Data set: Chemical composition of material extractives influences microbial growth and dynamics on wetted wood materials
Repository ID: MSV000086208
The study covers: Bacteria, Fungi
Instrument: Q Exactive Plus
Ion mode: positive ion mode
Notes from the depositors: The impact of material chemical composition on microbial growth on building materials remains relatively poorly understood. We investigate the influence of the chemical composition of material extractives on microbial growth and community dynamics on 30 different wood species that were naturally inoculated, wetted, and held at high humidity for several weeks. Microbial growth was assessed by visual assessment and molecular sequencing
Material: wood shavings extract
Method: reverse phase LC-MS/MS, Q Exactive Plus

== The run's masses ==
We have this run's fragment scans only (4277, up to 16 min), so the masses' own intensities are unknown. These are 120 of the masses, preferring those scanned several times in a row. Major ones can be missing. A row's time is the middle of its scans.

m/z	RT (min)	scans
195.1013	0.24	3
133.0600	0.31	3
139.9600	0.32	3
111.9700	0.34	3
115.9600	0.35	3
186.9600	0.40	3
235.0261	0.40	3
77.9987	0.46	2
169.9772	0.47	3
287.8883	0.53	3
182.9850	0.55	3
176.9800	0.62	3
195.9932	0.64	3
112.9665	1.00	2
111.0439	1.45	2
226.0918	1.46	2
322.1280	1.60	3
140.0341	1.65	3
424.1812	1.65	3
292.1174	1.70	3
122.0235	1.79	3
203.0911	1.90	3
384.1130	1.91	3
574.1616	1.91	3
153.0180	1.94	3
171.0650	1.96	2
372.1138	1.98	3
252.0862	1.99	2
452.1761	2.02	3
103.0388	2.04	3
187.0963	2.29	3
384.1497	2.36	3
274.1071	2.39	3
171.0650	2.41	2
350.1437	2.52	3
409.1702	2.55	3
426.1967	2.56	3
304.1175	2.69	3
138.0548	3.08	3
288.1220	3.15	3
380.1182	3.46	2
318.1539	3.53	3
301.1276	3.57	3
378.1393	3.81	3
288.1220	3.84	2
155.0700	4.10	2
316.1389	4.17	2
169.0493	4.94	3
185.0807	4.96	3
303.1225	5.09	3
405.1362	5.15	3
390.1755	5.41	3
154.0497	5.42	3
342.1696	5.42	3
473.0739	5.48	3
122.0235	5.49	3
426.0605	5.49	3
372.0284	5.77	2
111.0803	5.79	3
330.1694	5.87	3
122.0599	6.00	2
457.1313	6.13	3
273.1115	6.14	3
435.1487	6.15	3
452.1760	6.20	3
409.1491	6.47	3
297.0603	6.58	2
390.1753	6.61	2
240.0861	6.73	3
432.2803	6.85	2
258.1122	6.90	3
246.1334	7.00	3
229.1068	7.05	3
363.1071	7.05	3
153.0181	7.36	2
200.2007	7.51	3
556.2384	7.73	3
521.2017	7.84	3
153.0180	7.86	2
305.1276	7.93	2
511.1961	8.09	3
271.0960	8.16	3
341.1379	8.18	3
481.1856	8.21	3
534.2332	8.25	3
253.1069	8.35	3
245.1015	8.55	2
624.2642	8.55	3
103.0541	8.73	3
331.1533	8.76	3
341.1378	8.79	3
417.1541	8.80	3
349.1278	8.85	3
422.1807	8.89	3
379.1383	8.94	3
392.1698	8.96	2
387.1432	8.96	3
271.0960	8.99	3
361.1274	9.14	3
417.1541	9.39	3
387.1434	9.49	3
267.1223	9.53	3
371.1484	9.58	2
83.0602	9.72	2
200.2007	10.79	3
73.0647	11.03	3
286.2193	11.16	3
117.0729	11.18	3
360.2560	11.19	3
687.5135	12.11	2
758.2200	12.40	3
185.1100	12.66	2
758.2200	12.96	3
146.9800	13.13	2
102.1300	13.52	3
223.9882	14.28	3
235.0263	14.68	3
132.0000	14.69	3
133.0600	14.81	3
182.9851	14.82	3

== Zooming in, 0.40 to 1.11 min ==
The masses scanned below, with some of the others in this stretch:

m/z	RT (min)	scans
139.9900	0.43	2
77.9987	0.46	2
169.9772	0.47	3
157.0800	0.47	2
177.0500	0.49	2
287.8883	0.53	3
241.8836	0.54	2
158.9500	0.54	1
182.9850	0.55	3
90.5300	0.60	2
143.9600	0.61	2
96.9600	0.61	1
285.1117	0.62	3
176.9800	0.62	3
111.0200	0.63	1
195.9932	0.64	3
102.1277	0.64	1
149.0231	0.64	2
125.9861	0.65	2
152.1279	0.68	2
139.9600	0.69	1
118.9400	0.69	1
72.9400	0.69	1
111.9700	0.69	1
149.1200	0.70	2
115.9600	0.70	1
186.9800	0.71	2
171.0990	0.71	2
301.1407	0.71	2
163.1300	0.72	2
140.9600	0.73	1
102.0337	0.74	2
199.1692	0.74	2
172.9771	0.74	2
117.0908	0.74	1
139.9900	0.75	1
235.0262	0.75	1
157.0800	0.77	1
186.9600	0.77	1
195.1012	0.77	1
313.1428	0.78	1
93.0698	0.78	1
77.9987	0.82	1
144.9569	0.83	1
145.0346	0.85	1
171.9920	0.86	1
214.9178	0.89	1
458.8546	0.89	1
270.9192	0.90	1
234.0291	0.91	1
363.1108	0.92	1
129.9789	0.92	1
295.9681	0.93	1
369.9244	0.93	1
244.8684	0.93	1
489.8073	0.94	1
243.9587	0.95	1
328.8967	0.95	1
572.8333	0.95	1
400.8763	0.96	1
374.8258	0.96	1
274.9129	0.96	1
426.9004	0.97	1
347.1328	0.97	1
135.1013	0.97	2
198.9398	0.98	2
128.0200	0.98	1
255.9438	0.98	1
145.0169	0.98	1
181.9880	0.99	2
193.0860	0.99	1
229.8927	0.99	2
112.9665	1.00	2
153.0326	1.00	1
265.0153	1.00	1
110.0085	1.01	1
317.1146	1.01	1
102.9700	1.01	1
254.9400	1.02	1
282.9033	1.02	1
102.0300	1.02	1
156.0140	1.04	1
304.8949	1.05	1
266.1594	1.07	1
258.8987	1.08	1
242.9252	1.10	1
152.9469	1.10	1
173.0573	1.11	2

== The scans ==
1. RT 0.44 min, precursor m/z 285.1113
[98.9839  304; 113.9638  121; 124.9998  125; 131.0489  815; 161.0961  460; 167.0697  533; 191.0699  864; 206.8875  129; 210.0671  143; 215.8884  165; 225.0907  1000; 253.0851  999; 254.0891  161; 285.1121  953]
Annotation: Composition C17H17O4+; not identified further. (p = 1.00).
Peak assignments: 285.1121 C17H17O4+ precursor | 253.0851 C16H13O3+ (CH4O lost) | 225.0907 C15H13O2+ (C2H4O2 lost) | 210.0671 C14H10O2+• | 191.0699 C11H11O3+ (C6H6O lost) | 167.0697 C9H11O3+ | 161.0961 C11H13O+ | 131.0489 C9H7O+

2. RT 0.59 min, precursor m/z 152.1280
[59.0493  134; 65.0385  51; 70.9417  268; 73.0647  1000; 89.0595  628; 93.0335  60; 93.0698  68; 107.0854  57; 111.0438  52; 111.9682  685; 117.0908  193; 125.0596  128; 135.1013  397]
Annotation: [M+NH4]+ of C6H14O3; a weak lead is 2-(2-Ethoxyethoxy)ethanol, CCOCCOCCO or something close to it. (p = 0.51). Class: Organooxygen compounds.
Peak assignments: 135.1013 C6H15O3+ (NH3 lost) | 117.0908 C6H13O2+ (H2O + NH3 lost) | 89.0595 C4H9O2+ | 73.0647 C4H9O+ | 65.0385 C5H5+ | 59.0493 C3H7O+
Structure candidates for C6H14O3 [M+NH4]+, most likely first: 2-(2-Ethoxyethoxy)ethanol, CCOCCOCCO 0.38 | not listed 0.62

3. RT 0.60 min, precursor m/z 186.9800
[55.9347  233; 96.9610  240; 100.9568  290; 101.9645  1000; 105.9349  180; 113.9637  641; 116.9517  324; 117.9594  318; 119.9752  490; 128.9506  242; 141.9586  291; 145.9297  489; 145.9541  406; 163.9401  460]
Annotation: Reads as inorganic or metal-containing ion. (p = 0.80)

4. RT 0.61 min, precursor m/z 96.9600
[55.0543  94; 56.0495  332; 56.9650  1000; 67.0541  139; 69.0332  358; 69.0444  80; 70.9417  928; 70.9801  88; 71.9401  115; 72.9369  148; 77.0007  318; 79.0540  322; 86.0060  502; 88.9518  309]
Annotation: Formula: undetermined. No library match.

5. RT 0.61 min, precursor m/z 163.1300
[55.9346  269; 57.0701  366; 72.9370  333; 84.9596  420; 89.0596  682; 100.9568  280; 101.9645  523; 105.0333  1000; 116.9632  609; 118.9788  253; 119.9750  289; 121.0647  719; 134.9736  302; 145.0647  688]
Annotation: Small ions: 89.0596 C4H9O2+. Formula: undetermined. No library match.

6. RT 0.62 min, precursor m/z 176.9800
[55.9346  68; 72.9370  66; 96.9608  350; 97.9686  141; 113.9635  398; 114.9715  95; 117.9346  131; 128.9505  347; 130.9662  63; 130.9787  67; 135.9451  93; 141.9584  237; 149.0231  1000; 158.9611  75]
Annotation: Reads as inorganic or metal-containing ion. (p = 0.80)

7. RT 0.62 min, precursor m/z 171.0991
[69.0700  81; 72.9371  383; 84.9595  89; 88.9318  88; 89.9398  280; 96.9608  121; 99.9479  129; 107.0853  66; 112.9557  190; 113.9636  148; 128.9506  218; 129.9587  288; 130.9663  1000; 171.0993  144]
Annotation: Composition C7H16NaO3+; not identified further. This ion alone may not settle the call. Some main peaks are unassigned, so the spectrum may be mixed.

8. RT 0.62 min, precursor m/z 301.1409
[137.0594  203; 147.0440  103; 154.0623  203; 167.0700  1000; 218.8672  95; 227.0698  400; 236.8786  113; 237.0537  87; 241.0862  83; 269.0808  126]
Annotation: Tentative composition C16H22NaO4+. (p = 0.68).
Peak assignments: 167.0700 C9H11O3+ | 154.0623 C8H10O3+• | 147.0440 C9H7O2+ | 137.0594 C8H9O2+

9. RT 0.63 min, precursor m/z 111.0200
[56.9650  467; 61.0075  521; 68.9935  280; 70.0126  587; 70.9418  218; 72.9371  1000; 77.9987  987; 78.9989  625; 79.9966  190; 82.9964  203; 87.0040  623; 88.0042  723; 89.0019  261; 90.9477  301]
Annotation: Formula: undetermined. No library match.

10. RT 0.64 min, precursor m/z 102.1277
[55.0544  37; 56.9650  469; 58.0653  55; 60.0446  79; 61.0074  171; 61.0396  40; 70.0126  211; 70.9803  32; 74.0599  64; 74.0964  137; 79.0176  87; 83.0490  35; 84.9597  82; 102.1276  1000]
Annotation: Composition C6H16N+; not identified further.

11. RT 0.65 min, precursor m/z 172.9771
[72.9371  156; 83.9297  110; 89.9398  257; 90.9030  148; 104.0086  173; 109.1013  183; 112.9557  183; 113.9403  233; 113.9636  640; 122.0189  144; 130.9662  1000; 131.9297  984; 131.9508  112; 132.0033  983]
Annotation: Reads as inorganic or metal-containing ion. (p = 0.80)

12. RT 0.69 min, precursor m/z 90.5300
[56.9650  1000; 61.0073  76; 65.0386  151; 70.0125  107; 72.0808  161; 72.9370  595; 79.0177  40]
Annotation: Formula: undetermined. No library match.

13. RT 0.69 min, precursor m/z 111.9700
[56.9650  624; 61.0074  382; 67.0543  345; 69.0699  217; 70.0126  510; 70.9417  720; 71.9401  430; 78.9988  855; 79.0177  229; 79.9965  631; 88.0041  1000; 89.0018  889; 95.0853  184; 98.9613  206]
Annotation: Formula: undetermined. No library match.

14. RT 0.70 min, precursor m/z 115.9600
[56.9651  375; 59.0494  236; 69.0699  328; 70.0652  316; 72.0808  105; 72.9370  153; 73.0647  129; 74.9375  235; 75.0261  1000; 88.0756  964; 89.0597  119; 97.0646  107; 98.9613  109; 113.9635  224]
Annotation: Formula: undetermined. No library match.

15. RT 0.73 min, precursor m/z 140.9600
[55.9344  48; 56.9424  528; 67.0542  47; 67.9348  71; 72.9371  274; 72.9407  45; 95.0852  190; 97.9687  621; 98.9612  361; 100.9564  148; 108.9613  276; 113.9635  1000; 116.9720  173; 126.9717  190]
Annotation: Reads as inorganic or metal-containing ion. (p = 0.80)

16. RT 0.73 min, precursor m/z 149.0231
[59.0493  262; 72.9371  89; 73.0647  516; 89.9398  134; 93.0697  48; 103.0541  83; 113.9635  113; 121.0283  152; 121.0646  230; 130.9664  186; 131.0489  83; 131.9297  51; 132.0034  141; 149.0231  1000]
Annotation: Tentative composition C8H5O3+. May be an in-source fragment.

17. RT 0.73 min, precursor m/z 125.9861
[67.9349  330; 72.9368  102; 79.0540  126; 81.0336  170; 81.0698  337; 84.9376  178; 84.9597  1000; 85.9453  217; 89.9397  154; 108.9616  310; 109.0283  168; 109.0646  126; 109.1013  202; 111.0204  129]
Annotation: Formula: undetermined. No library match.

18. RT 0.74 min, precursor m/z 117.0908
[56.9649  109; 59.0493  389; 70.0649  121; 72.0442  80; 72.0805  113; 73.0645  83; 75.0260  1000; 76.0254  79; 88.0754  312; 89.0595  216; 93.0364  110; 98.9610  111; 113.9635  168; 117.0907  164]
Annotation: Neutral losses: C2H4 to 89.0595. Small ions: 89.0595 C4H9O2+, 88.0754 C4H10NO+, 73.0645 C4H9O+, 72.0805 C4H10N+, 72.0442 C3H6NO+, 70.0649 C4H8N+, 59.0493 C3H7O+. Formula: undetermined. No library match.

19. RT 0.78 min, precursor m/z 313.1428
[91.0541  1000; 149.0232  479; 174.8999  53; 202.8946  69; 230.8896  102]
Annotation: Benzyl butyl phthalate, CCCCOC(=O)c1ccccc1C(=O)OCc1ccccc1 or a close isomer (C19H20O4, [M+H]+). (p = 0.97).
Peak assignments: 149.0232 C8H5O3+ | 91.0541 C7H7+
Structure candidates for C19H20O4 [M+H]+, most likely first: Benzyl butyl phthalate, CCCCOC(=O)c1ccccc1C(=O)OCc1ccccc1 0.47 | not listed 0.53

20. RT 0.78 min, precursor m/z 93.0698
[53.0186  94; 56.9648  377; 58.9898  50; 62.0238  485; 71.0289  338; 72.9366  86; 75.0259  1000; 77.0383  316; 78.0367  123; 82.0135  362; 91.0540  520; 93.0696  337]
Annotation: Tentative composition C7H9+. Some main peaks are unassigned, so the spectrum may be mixed.

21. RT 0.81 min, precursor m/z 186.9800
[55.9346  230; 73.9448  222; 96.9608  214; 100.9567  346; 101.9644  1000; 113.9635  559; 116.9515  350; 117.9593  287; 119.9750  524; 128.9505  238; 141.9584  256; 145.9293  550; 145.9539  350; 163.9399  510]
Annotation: Reads as inorganic or metal-containing ion. (p = 0.80)

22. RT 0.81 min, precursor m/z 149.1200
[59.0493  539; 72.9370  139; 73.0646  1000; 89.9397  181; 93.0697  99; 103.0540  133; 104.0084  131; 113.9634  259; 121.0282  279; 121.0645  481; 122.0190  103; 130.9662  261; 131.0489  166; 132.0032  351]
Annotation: Small ions: 93.0697 C7H9+. Formula: undetermined. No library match.

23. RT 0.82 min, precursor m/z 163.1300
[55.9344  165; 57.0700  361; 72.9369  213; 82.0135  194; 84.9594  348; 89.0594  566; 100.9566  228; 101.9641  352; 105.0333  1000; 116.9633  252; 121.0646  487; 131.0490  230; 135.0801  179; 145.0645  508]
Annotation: Small ions: 89.0594 C4H9O2+. Formula: undetermined. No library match.

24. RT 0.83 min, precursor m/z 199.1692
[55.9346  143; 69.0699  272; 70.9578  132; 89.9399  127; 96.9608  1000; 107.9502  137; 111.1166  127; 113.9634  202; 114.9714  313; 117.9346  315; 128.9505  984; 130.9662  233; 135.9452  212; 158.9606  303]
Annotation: Tentative composition C12H23O2+. Some main peaks are unassigned, so the spectrum may be mixed.

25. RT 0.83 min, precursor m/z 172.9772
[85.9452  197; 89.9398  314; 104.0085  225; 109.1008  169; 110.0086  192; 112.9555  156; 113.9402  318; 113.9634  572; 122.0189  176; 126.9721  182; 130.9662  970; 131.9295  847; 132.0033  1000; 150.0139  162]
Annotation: Reads as inorganic or metal-containing ion. (p = 0.80)

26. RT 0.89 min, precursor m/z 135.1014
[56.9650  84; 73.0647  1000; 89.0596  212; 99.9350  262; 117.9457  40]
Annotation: Tentatively 2-(2-Ethoxyethoxy)ethanol, CCOCCOCCO (C6H14O3, [M+H]+). (p = 0.66). Class: Organooxygen compounds. This scan alone may not settle the call.
Peak assignments: 89.0596 C4H9O2+ (C2H6O lost) | 73.0647 C4H9O+ (C2H6O2 lost)
Structure candidates for C6H14O3 [M+H]+, most likely first: 2-(2-Ethoxyethoxy)ethanol, CCOCCOCCO 0.66 | not listed 0.34

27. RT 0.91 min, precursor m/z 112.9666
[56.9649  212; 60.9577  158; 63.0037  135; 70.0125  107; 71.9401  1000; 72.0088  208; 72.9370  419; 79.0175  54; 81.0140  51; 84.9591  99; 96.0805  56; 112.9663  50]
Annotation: Formula: undetermined. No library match.

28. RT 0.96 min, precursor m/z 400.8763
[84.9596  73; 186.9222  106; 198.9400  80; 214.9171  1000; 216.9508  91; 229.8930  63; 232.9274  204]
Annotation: Reads as inorganic or metal-containing ion. (p = 0.80)

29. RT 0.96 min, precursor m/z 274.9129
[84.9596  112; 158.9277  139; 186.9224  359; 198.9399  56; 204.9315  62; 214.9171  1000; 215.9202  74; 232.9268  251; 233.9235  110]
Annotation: Reads as inorganic or metal-containing ion. (p = 0.80)

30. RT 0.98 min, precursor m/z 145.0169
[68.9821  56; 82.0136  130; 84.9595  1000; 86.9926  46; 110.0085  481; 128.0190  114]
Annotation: Reads as magnesium adduct ion (MgC4H9O2S+). (p = 0.67)

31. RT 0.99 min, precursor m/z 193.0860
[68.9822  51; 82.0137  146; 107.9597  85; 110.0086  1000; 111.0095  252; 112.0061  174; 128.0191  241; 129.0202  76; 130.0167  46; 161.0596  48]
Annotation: Composition C11H13O3+; not identified further. This scan alone may not settle the call. Some main peaks are unassigned, so the spectrum may be mixed.

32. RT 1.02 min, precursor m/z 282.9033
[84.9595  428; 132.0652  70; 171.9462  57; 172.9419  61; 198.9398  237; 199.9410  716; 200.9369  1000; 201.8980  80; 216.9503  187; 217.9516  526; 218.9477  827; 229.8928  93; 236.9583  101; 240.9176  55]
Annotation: Reads as inorganic or metal-containing ion. (p = 0.80)

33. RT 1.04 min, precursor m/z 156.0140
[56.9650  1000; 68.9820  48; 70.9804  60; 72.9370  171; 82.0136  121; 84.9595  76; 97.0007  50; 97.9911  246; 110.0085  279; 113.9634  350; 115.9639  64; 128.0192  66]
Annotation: Neutral losses: CH2O2 to 110.0085, C2H2O3 to 82.0136. Formula: undetermined. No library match.

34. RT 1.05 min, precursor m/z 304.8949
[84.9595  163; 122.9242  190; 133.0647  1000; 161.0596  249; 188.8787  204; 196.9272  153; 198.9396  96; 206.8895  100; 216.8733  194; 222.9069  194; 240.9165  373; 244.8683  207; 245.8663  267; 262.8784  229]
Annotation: Reads as inorganic or metal-containing ion. (p = 0.65)

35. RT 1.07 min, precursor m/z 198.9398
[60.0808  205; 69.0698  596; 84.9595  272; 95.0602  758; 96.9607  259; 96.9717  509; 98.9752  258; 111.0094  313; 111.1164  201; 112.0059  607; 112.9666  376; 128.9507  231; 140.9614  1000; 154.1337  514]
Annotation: Formula: undetermined. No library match.

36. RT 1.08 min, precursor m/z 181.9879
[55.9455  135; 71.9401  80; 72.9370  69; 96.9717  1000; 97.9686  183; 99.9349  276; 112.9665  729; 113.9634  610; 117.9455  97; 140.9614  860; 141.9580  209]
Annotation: Reads as inorganic or metal-containing ion. (p = 0.80)

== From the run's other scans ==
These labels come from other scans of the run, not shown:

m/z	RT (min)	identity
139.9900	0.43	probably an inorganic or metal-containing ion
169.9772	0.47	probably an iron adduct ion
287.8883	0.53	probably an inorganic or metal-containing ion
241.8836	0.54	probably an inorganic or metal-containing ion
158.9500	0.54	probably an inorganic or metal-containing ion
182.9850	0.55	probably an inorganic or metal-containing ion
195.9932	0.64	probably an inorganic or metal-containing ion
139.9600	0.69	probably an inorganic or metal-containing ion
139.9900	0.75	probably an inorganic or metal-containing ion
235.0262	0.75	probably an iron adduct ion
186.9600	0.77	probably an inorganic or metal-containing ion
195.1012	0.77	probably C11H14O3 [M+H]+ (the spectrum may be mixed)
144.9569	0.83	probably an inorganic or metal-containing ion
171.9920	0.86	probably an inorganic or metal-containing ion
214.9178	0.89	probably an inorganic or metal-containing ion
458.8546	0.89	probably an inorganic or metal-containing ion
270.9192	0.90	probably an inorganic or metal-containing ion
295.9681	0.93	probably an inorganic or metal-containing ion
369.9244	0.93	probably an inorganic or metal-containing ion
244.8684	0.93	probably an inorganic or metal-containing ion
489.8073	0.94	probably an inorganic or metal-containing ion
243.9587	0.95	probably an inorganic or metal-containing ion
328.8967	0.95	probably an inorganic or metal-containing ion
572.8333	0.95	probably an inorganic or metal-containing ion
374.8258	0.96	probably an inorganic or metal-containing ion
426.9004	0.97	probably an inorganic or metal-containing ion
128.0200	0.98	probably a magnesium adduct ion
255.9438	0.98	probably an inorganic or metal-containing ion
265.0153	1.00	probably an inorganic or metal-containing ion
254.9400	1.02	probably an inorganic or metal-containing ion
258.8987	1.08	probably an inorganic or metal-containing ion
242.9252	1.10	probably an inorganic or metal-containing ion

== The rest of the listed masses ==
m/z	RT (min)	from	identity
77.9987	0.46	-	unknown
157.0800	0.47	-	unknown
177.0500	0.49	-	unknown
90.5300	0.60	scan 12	unknown
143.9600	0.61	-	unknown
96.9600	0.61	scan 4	unknown
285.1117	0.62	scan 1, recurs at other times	C17H17O4+ (perhaps background, or a peak's tail)
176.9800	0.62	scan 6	probably an inorganic or metal-containing ion
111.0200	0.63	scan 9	unknown
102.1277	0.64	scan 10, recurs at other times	probably C6H16N+ (perhaps background, or a peak's tail)
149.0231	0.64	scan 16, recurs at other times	tentatively C8H5O3+ (perhaps background, or a peak's tail)
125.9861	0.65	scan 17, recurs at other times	unknown (perhaps background, or a peak's tail)
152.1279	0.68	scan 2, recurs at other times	tentatively 2-(2-Ethoxyethoxy)ethanol or an isomer, C6H14O3 [M+NH4]+, usually a lab contaminant (perhaps background, or a peak's tail)
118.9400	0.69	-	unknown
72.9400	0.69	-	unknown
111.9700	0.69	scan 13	unknown
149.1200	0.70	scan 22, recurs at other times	unknown (perhaps background, or a peak's tail)
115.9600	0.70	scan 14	unknown
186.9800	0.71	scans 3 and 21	probably an inorganic or metal-containing ion
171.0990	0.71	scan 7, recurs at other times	probably C7H16NaO3+ (the spectrum may be mixed) (perhaps background, or a peak's tail)
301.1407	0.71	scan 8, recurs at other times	tentatively C16H22NaO4+ (perhaps background, or a peak's tail)
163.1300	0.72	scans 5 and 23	unknown
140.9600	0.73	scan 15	probably an inorganic or metal-containing ion
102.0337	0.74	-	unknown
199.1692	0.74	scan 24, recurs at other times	tentatively C12H23O2+ (the spectrum may be mixed) (perhaps background, or a peak's tail)
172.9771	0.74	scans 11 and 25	probably an inorganic or metal-containing ion
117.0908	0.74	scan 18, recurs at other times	unknown (perhaps background, or a peak's tail)
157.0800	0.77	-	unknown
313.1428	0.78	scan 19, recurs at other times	Benzyl butyl phthalate or an isomer, C19H20O4 [M+H]+, usually a lab contaminant (perhaps background, or a peak's tail)
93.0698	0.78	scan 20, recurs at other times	tentatively C7H9+ (the spectrum may be mixed) (perhaps background, or a peak's tail)
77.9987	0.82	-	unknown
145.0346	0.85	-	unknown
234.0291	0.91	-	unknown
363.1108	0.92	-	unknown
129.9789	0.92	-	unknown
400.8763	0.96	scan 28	probably an inorganic or metal-containing ion
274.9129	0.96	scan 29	probably an inorganic or metal-containing ion
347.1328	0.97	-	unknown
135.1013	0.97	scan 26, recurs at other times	tentatively 2-(2-Ethoxyethoxy)ethanol, C6H14O3 [M+H]+, usually a lab contaminant (perhaps background, or a peak's tail)
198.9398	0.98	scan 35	unknown
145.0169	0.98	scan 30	probably a magnesium adduct ion
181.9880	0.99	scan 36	probably an inorganic or metal-containing ion
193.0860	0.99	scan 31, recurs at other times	probably C11H13O3+ (the spectrum may be mixed) (perhaps background, or a peak's tail)
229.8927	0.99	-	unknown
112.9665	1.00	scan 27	unknown
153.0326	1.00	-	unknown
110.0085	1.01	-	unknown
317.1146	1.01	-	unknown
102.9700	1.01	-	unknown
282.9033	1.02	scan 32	probably an inorganic or metal-containing ion
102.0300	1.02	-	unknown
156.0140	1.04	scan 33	unknown
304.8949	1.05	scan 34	probably an inorganic or metal-containing ion
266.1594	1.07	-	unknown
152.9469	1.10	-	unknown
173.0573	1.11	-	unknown